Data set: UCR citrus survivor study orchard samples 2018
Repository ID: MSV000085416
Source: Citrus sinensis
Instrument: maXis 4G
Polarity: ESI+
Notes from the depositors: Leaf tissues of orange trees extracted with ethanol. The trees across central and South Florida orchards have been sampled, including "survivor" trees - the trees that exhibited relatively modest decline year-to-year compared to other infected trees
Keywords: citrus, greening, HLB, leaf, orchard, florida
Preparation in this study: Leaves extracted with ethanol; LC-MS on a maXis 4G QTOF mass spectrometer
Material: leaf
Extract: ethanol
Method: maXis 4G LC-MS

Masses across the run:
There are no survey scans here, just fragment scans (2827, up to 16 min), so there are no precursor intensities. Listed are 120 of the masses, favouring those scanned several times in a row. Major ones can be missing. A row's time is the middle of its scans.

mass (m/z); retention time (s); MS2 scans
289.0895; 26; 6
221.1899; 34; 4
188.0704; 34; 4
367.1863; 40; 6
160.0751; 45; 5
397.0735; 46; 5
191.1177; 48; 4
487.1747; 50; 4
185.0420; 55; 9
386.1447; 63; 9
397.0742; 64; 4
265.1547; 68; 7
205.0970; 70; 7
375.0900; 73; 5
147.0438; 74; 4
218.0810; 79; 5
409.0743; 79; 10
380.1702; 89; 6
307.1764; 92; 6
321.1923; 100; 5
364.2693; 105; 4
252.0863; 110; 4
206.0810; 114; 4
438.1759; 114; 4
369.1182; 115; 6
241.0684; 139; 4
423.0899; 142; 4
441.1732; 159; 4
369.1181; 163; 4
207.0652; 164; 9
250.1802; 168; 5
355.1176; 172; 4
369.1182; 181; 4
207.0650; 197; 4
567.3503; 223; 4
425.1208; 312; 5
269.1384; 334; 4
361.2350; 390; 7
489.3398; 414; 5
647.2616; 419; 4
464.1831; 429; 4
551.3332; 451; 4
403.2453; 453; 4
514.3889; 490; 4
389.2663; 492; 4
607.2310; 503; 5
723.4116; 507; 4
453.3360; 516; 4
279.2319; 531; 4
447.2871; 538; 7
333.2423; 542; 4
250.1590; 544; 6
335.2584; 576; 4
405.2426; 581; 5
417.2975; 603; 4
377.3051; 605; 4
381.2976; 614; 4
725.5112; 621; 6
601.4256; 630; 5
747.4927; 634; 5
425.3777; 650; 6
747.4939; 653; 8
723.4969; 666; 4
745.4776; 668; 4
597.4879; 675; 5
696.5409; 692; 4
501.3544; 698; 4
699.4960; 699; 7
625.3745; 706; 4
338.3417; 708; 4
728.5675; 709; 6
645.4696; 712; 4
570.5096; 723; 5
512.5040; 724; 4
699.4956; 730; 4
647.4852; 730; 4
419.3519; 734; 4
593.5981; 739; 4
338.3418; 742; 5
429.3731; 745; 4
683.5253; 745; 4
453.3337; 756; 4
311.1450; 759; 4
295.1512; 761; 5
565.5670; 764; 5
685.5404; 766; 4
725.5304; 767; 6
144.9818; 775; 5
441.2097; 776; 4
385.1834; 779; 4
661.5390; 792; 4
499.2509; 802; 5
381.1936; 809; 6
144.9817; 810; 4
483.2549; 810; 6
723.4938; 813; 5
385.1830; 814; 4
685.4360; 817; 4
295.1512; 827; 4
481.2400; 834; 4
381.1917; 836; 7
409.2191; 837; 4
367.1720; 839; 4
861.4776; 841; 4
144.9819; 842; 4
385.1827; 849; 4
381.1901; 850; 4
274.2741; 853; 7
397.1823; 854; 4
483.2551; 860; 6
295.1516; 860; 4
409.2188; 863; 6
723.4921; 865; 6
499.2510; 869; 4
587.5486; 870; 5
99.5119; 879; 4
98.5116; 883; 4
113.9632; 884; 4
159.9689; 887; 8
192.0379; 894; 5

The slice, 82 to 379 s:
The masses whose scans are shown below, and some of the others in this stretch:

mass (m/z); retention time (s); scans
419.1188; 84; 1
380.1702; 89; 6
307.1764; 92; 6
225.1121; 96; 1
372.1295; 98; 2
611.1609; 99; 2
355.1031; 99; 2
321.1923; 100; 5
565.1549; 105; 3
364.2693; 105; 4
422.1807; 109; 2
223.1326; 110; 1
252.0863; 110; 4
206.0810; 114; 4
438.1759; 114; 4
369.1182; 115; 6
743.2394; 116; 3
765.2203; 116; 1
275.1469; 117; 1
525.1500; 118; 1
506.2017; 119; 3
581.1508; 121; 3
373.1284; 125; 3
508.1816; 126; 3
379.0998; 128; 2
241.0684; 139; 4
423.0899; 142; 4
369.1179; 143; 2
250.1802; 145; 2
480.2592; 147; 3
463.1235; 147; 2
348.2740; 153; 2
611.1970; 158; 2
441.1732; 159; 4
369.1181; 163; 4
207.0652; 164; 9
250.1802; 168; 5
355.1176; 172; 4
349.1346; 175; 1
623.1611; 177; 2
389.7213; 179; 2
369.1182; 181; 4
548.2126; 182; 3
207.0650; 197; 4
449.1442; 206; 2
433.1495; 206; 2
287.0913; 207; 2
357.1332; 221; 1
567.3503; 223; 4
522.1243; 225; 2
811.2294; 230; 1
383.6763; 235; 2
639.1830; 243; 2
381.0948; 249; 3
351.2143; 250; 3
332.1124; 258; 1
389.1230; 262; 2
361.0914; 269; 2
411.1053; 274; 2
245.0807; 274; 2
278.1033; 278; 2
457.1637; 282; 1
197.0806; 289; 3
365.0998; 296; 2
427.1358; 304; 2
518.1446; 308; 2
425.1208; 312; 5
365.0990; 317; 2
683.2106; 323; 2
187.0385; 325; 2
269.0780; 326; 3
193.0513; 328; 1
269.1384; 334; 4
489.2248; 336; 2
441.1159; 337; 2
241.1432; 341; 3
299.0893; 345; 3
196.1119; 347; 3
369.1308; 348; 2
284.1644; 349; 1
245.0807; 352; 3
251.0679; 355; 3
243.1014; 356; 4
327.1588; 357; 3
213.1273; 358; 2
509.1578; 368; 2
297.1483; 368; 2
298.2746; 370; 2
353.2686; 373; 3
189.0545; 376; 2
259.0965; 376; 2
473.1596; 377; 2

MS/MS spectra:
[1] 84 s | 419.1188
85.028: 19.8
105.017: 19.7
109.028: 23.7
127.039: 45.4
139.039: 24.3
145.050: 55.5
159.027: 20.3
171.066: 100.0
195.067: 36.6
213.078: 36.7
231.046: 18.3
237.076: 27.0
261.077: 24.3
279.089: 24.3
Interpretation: Tentative composition C17H23O12+. This ion alone may not settle the call. Confidence 0.74.
Peak formulas, by exact mass:
  m/z 85.028 C4H5O2+
  m/z 105.017 C3H5O4+
  m/z 109.028 C6H5O2+
  m/z 127.039 C6H7O3+
  m/z 139.039 C7H7O3+
  m/z 145.050 C6H9O4+
  m/z 159.027 C6H7O5+
  m/z 171.066 C8H11O4+
  m/z 237.076 C12H13O5+

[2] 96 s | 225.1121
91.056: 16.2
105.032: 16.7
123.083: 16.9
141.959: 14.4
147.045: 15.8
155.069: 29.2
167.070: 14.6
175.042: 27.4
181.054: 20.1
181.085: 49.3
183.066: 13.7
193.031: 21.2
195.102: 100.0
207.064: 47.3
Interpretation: Tentative composition C12H17O4+.

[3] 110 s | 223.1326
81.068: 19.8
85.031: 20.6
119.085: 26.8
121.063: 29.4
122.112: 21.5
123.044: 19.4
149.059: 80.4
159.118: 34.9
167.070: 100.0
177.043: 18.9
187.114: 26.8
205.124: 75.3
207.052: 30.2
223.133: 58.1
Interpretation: Ion formula C13H19O3+; adduct and structure open. A better scan would help confirm this.

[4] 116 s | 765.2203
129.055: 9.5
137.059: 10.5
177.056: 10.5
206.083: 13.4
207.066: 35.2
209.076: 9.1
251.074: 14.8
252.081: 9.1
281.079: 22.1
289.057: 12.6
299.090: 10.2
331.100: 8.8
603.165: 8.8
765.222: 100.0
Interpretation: C33H42NaO19+; most likely C33H42O19 as [M+Na]+. No structure assigned. Confidence 0.87. Class: Flavonoids. A better scan would help confirm this.
Peak formulas, by exact mass:
  m/z 129.055 C6H9O3+
  m/z 137.059 C8H9O2+
  m/z 251.074 C9H15O8+
  m/z 281.079 C17H13O4+
  m/z 299.090 C17H15O5+
  m/z 603.165 C27H32NaO14+
  m/z 765.222 precursor
Ranked candidates for C33H42O19 [M+Na]+:
  CC1OC(OC2C(Oc3cc(O)c4c(c3)OC(c3ccc(O)cc3)CC4=O)OC(CO)C(O)C2O)C(O)C(O)C1OC1OC(CO)C(O)C(O)C1O (0.05)
  CC1OC(OC2C(Oc3cc(O)c4c(c3)OC(c3ccc(OC5OC(CO)C(O)C(O)C5O)cc3)CC4=O)OC(CO)C(O)C2O)C(O)C(O)C1O (0.04)
  CC1OC(OCC2OC(Oc3cc(O)c4c(c3)OC(c3ccc(OC5OC(CO)C(O)C(O)C5O)cc3)CC4=O)C(O)C(O)C2O)C(O)C(O)C1O (0.04)
  other (0.87)

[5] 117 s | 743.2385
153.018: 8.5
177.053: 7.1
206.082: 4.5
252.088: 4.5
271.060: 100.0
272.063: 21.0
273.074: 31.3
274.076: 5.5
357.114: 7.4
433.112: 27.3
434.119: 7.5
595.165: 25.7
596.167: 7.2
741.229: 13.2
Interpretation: Comes out with scan 4, and together they fit one molecule, C33H42O19, as [M+Na]+ there and [M+H]+ here. The ion is then C33H43O19+.
Peak formulas, by exact mass:
  m/z 153.018 C7H5O4+
  m/z 177.053 C10H9O3+
  m/z 271.060 C15H11O5+
  m/z 273.074 C15H13O5+
  m/z 433.112 C21H21O10+
  m/z 595.165 C27H31O15+
Ranked candidates for C33H42O19 [M+H]+:
  CC1OC(OCC2OC(Oc3cc(O)c4c(c3)OC(c3ccc(OC5OC(CO)C(O)C(O)C5O)cc3)CC4=O)C(O)C(O)C2O)C(O)C(O)C1O (0.08)
  CC1OC(OC2C(Oc3cc(O)c4c(c3)OC(c3ccc(O)cc3)CC4=O)OC(COC3OC(CO)C(O)C(O)C3O)C(O)C2O)C(O)C(O)C1O (in silico) (0.08)
  CC1OC(OC2C(Oc3cc(O)c4c(c3)OC(c3ccc(O)cc3)CC4=O)OC(CO)C(O)C2O)C(O)C(O)C1OC1OC(CO)C(O)C(O)C1O (0.06)
  CC1OC(OC2C(Oc3cc(O)c4c(c3)OC(c3ccc(OC5OC(CO)C(O)C(O)C5O)cc3)CC4=O)OC(CO)C(O)C2O)C(O)C(O)C1O (0.04)
  other (0.74)

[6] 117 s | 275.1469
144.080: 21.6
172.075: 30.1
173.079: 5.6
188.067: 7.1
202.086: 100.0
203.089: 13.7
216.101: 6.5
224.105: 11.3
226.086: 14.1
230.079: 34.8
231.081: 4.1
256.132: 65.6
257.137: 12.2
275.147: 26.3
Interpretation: C16H20NO3+; most likely C16H19NO3 as [M+H]+. No structure assigned. What was isolated is the M+1 isotope of that ion. Confidence 0.79.

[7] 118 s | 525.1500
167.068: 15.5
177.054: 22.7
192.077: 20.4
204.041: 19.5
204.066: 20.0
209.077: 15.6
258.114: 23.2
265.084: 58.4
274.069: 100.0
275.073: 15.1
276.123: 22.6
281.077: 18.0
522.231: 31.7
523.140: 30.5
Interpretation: Tentatively n-carboxyacetyl-d-phenylalanine, O=C(O)CC(=O)NC(Cc1ccccc1)C(=O)O (C12H13NO5, [2M+Na]+). This ion alone may not settle the call. Confidence 0.58.
Peak formulas, by exact mass:
  m/z 167.068 C7H12NaO3+
  m/z 177.054 C10H9O3+
  m/z 192.077 C12H11NNa+
  m/z 204.041 C12H7NNaO+
  m/z 209.077 C9H14NaO4+
  m/z 258.114 C18H14N2+•
  m/z 265.084 C17H13O3+
  m/z 274.069 C14H12NO5+
  m/z 276.123 C15H18NO4+
  m/z 281.077 C15H14NaO4+

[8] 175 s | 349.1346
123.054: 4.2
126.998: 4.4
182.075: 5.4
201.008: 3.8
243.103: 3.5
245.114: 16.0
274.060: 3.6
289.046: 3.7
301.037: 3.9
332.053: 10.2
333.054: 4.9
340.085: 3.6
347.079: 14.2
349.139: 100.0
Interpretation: No formula scored well. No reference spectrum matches.

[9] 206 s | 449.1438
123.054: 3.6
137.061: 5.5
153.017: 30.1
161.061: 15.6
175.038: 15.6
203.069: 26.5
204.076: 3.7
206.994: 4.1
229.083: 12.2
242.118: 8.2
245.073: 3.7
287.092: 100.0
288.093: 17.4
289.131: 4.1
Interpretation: Ion formula C22H25O10+; adduct and structure open.

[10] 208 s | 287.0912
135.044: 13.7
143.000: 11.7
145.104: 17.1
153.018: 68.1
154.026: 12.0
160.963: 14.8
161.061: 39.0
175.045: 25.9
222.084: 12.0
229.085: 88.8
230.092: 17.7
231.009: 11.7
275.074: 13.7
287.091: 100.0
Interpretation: Tentative composition C16H15O5+. Possibly formed in the source.

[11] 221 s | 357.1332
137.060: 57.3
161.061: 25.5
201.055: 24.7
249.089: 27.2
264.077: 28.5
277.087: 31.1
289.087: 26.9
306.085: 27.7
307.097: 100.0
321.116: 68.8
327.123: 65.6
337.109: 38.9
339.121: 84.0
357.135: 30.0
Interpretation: C20H21O6+; most likely C20H20O6 as [M+H]+. No structure assigned.

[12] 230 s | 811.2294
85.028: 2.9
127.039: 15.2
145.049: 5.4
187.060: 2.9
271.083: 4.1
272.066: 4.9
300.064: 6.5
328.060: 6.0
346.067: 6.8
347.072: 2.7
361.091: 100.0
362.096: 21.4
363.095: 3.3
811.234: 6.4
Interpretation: Tentative composition C36H43O21+. Confidence 0.80.
Peak formulas, by exact mass:
  m/z 127.039 C6H7O3+
  m/z 145.049 C6H9O4+
  m/z 361.091 C18H17O8+
  m/z 811.234 precursor

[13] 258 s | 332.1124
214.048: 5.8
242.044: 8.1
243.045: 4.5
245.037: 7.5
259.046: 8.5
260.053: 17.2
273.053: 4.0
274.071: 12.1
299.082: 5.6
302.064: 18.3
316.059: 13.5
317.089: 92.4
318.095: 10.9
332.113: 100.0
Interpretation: Ranked ion formulas (unconfirmed): C17H18NO6+, score 0.85. The first would be C17H17NO6 as [M+H]+. Under C17H18NO6+: peaks explained: 302.064 C15H12NO6+, 274.071 C14H12NO5+, 242.044 C13H8NO4+. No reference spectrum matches.

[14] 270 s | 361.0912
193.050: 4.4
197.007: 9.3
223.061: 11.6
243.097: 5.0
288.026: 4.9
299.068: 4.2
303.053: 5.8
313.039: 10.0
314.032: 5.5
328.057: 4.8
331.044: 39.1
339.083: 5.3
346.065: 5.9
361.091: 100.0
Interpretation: C18H17O8+; most likely C18H16O8 as [M+H]+. No structure assigned.

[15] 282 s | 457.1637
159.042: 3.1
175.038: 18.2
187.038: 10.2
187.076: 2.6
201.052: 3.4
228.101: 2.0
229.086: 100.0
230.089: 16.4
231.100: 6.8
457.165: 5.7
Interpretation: Tentative composition C28H25O6+. This ion alone may not settle the call. Confidence 0.82.
Peak formulas, by exact mass:
  m/z 175.038 C10H7O3+
  m/z 187.038 C11H7O3+
  m/z 229.086 C14H13O3+
  m/z 231.100 C14H15O3+
  m/z 457.165 precursor

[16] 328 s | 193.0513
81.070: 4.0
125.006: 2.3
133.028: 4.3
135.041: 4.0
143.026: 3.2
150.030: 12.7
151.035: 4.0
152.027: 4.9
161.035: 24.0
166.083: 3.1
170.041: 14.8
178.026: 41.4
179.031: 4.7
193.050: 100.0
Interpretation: Reads as calcium adduct ion (CaC7H14O2Na+). Confidence 0.59.

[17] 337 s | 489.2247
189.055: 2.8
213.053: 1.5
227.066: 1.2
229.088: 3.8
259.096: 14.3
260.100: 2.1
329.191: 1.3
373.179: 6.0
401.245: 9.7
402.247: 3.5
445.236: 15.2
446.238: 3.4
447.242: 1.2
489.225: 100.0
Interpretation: Ion formula C28H34NaO6+; adduct and structure open. A better scan would help confirm this.

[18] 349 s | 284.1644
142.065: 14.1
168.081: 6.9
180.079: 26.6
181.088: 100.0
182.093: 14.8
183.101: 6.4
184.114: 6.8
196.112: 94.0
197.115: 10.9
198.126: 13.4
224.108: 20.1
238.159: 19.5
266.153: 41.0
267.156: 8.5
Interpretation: C18H22NO2+; most likely C18H21NO2 as [M+H]+. No structure assigned. Confidence 0.90.
Peak formulas, by exact mass:
  m/z 142.065 C10H8N+
  m/z 168.081 C12H10N+
  m/z 180.079 C13H10N+
  m/z 181.088 C13H11N+•
  m/z 196.112 C14H14N+ loss of C4H8O2
  m/z 198.126 C14H16N+ loss of C4H6O2
  m/z 238.159 C17H20N+ loss of CH2O2
  m/z 266.153 C18H20NO+ loss of H2O

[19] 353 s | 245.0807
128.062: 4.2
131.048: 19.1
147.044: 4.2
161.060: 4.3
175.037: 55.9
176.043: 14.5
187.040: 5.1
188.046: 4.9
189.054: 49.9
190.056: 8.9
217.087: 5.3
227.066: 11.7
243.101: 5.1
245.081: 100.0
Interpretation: Ion formula C14H13O4+; adduct and structure open. A better scan would help confirm this. Confidence 0.97.
Peak formulas, by exact mass:
  m/z 131.048 C9H7O+
  m/z 147.044 C9H7O2+ loss of C5H6O2
  m/z 175.037 C10H7O3+ loss of C4H6O
  m/z 189.054 C11H9O3+ loss of C3H4O
  m/z 245.081 precursor

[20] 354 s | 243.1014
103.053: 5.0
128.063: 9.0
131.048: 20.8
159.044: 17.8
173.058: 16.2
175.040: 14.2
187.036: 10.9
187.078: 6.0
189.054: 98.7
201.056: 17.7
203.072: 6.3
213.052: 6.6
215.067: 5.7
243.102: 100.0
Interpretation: C15H15O3+; most likely C15H14O3 as [M+H]+. No structure assigned. A better scan would help confirm this. Confidence 0.74.
Peak formulas, by exact mass:
  m/z 131.048 C9H7O+
  m/z 159.044 C10H7O2+ loss of C5H8O
  m/z 173.058 C11H9O2+ loss of C4H6O
  m/z 189.054 C11H9O3+ loss of C4H6
  m/z 243.102 precursor

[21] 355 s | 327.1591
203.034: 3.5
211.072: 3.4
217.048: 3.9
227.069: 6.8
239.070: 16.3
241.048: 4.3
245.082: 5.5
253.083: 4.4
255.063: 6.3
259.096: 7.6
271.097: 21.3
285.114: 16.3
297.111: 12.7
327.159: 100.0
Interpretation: Ion formula C20H23O4+; adduct and structure open. A better scan would help confirm this.

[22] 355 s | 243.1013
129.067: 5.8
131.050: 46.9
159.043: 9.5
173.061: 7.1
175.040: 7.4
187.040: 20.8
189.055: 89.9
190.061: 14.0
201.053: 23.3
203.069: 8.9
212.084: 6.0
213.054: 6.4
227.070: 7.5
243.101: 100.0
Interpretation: Ion formula C15H15O3+; adduct and structure open. A better scan would help confirm this. Confidence 0.97.
Peak formulas, by exact mass:
  m/z 159.043 C10H7O2+ loss of C5H8O
  m/z 189.055 C11H9O3+ loss of C4H6
  m/z 201.053 C12H9O3+ loss of C3H6
  m/z 203.069 C12H11O3+ loss of C3H4
  m/z 213.054 C13H9O3+ loss of C2H6
  m/z 227.070 C14H11O3+ loss of CH4
  m/z 243.101 precursor

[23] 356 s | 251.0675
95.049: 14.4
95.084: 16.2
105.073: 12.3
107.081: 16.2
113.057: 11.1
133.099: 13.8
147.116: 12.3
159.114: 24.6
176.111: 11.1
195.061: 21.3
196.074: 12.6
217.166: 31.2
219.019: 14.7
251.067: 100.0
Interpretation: Ion formula C14H12NaO3+; adduct and structure open. This ion alone may not settle the call.

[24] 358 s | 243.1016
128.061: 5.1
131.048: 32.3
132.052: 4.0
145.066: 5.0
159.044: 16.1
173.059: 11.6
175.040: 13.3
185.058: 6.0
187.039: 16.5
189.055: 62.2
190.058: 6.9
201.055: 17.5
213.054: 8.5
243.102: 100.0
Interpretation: Ion formula C15H15O3+; adduct and structure open. Confidence 1.00. Class: Coumarins and derivatives.
Peak formulas, by exact mass:
  m/z 131.048 C9H7O+
  m/z 159.044 C10H7O2+ loss of C5H8O
  m/z 173.059 C11H9O2+ loss of C4H6O
  m/z 187.039 C11H7O3+ loss of C4H8
  m/z 201.055 C12H9O3+ loss of C3H6
  m/z 213.054 C13H9O3+ loss of C2H6
  m/z 243.102 precursor

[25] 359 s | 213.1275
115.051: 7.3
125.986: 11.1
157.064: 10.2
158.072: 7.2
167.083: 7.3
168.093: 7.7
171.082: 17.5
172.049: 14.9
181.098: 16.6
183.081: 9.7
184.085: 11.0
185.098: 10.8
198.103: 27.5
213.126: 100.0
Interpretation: Ion formula C15H17O+; adduct and structure open.

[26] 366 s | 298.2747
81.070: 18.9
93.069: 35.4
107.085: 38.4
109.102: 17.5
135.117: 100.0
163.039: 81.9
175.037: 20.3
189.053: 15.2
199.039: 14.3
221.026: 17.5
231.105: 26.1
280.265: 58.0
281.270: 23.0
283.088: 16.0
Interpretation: Tentative composition C18H36NO2+.

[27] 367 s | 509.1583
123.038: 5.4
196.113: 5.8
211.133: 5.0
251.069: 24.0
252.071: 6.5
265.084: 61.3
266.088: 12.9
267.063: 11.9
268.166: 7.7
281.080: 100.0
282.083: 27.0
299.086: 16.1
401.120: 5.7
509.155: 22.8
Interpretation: C29H26NaO7+; most likely C29H26O7 as [M+Na]+. No structure assigned. Confidence 0.88.
Peak formulas, by exact mass:
  m/z 251.069 C16H11O3+
  m/z 265.084 C17H13O3+
  m/z 267.063 C14H12NaO4+
  m/z 281.080 C17H13O4+
  m/z 509.155 precursor

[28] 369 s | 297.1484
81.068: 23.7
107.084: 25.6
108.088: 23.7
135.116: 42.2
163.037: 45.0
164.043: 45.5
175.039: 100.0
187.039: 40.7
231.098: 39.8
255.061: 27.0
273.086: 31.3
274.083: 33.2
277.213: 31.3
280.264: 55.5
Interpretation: Ion formula C19H21O3+; adduct and structure open. A better scan would help confirm this. Much of the strong signal is not assigned to this ion.

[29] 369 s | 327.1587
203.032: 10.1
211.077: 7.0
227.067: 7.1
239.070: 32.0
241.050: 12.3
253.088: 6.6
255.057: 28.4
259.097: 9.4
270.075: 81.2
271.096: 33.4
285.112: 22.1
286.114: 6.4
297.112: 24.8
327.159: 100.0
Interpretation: Ion formula C20H23O4+; adduct and structure open. A better scan would help confirm this.

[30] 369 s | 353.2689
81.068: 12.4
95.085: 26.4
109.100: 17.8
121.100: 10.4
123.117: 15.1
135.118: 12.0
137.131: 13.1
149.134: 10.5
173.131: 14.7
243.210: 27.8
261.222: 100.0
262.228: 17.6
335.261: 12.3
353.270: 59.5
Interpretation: Low-mass fragments fit 123.117 C9H15+, 121.100 C9H13+, 95.085 C7H11+. No formula scored well. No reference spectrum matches.

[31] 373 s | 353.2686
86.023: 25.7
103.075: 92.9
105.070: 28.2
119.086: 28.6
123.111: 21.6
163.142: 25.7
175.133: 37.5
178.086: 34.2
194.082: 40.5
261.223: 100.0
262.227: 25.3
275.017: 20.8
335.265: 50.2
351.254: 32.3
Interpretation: Tentative composition C21H37O4+. Much of the strong signal is not assigned to this ion.

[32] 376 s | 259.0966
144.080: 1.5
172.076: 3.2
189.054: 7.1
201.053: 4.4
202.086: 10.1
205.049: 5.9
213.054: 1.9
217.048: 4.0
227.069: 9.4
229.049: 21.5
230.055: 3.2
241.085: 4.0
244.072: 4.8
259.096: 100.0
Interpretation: C15H15O4+; most likely C15H14O4 as [M+H]+. No structure assigned. Confidence 0.89.
Peak formulas, by exact mass:
  m/z 189.054 C11H9O3+ loss of C4H6O
  m/z 201.053 C12H9O3+ loss of C3H6O
  m/z 205.049 C11H9O4+ loss of C4H6
  m/z 213.054 C13H9O3+ loss of C2H6O
  m/z 217.048 C12H9O4+ loss of C3H6
  m/z 227.069 C14H11O3+ loss of CH4O
  m/z 229.049 C13H9O4+ loss of C2H6
  m/z 241.085 C15H13O3+ loss of H2O
  m/z 244.072 C14H12O4+•
  m/z 259.096 precursor
Ranked candidates for C15H14O4 [M+H]+:
  Xanthoxyletin, COc1c2c(cc3oc(=O)ccc13)OC(C)(C)C=C2 (0.24)
  5-Methoxyseselin, COc1cc2c(c3oc(=O)ccc13)C=CC(C)(C)O2 (0.07)
  other (0.69)

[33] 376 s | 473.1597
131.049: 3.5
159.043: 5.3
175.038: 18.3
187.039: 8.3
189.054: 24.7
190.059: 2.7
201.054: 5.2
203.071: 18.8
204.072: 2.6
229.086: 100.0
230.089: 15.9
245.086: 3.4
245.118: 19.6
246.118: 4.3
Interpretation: Tentative composition C28H25O7+. A better scan would help confirm this. Confidence 0.90.
Peak formulas, by exact mass:
  m/z 159.043 C10H7O2+
  m/z 175.038 C10H7O3+
  m/z 187.039 C11H7O3+
  m/z 189.054 C11H9O3+
  m/z 201.054 C12H9O3+
  m/z 229.086 C14H13O3+

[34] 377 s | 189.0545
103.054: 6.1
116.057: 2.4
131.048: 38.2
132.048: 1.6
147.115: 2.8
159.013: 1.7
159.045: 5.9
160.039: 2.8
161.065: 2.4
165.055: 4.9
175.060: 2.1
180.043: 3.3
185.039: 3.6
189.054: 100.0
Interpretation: Ion formula C11H9O3+; adduct and structure open. A better scan would help confirm this. Confidence 0.93.
Peak formulas, by exact mass:
  m/z 103.054 C8H7+ loss of C3H2O3
  m/z 131.048 C9H7O+ loss of C2H2O2
  m/z 189.054 precursor
Ranked candidates:
  benzo[f][1,3]benzodioxol-5-ol, Oc1cccc2cc3c(cc12)OCO3 as [M+H]+ (0.04)
  3-(1,3-benzodioxol-5-yl)-2-methylprop-2-enoic acid, CC(=Cc1ccc2c(c1)OCO2)C(=O)O as [M+H-H2O]+ (0.04)
  4-(1,3-benzodioxol-5-yl)but-3-yn-2-one, CC(=O)C#Cc1ccc2c(c1)OCO2 as [M+H]+ (0.04)
  other (0.88)

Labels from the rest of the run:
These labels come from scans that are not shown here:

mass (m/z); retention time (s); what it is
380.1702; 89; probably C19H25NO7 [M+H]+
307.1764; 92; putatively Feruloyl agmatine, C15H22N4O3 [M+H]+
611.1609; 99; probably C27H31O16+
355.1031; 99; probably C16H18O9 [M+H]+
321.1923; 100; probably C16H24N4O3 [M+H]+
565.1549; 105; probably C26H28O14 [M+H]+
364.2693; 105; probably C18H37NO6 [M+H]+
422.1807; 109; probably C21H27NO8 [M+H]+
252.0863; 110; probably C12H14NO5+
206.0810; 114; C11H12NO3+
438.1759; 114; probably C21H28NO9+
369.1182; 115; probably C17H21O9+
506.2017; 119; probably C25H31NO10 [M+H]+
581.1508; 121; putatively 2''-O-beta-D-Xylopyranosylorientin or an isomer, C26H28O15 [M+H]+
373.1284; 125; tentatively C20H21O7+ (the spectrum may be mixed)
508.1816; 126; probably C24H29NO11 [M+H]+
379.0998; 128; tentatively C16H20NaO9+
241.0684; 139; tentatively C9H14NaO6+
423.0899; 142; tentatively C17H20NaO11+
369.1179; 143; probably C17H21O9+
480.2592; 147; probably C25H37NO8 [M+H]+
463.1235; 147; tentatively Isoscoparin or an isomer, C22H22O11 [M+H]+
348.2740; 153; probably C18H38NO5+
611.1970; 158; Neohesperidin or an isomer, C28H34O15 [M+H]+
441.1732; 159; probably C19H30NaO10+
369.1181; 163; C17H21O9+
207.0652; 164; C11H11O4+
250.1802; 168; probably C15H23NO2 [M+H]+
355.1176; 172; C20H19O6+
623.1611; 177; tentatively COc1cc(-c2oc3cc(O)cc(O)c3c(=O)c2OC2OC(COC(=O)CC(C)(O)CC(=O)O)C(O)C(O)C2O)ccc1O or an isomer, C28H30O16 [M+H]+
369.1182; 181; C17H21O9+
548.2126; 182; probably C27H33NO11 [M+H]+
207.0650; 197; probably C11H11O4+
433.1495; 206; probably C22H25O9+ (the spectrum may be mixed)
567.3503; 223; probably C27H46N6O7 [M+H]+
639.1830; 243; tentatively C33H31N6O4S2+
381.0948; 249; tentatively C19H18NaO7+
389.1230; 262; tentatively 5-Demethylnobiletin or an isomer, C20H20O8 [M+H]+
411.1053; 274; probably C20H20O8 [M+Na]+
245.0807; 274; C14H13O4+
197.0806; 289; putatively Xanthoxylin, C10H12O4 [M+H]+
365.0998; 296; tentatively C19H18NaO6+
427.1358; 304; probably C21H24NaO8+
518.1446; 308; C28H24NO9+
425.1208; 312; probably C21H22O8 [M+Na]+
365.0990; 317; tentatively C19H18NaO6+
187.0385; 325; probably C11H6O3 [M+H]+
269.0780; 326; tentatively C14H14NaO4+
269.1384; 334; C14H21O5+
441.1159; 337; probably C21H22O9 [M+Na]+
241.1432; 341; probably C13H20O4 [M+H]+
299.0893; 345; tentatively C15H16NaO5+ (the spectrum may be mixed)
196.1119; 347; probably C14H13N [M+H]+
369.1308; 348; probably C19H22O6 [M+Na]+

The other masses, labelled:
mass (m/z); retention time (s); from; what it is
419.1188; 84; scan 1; tentatively C17H23O12+
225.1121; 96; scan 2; tentatively C12H17O4+
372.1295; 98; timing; probably [M+NH4]+ of the molecule that gives 355.1031 (C16H18O9)
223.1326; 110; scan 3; probably C13H19O3+
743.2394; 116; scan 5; probably C33H42O19 [M+H]+
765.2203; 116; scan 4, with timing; probably [M+Na]+ of the molecule that gives 743.2394 (C33H42O19)
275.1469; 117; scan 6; perhaps an isotope peak of C16H20NO3+
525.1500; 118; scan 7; tentatively n-carboxyacetyl-d-phenylalanine, C12H13NO5 [2M+Na]+
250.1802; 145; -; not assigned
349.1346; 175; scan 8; not assigned
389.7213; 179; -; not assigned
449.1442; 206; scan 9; probably C22H25O10+
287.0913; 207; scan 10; tentatively C16H15O5+
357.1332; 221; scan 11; probably C20H20O6 [M+H]+
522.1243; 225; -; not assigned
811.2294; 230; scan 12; tentatively C36H43O21+
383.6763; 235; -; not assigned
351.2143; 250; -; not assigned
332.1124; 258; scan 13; not assigned
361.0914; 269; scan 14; probably C18H16O8 [M+H]+
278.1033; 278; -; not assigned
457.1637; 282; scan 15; tentatively C28H25O6+
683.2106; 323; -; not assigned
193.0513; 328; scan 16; probably a calcium adduct ion
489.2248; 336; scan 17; probably C28H34NaO6+
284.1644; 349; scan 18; probably C18H21NO2 [M+H]+
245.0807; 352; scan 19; probably C14H13O4+
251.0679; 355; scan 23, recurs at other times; probably C14H12NaO3+ (perhaps background, or a peak's tail)
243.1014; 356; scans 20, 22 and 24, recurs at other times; probably C15H14O3 [M+H]+ (perhaps background, or a peak's tail)
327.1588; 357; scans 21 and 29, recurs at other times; probably C20H23O4+ (perhaps background, or a peak's tail)
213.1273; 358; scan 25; probably C15H17O+
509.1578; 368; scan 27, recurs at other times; probably C29H26O7 [M+Na]+ (perhaps background, or a peak's tail)
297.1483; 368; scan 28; probably C19H21O3+ (the spectrum may be mixed)
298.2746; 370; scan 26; tentatively C18H36NO2+
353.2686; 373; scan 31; tentatively C21H37O4+ (the spectrum may be mixed)
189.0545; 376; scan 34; probably C11H9O3+
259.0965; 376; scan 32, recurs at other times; probably C15H14O4 [M+H]+ (perhaps background, or a peak's tail)
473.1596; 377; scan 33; tentatively C28H25O7+

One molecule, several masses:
- At 99 s, 2 masses probably come from one molecule, C16H18O9: 355.1031 [M+H]+ and 372.1295 [M+NH4]+.
- At 116 s, 2 masses probably come from one molecule, C33H42O19: 743.2394 [M+H]+ and 765.2203 [M+Na]+.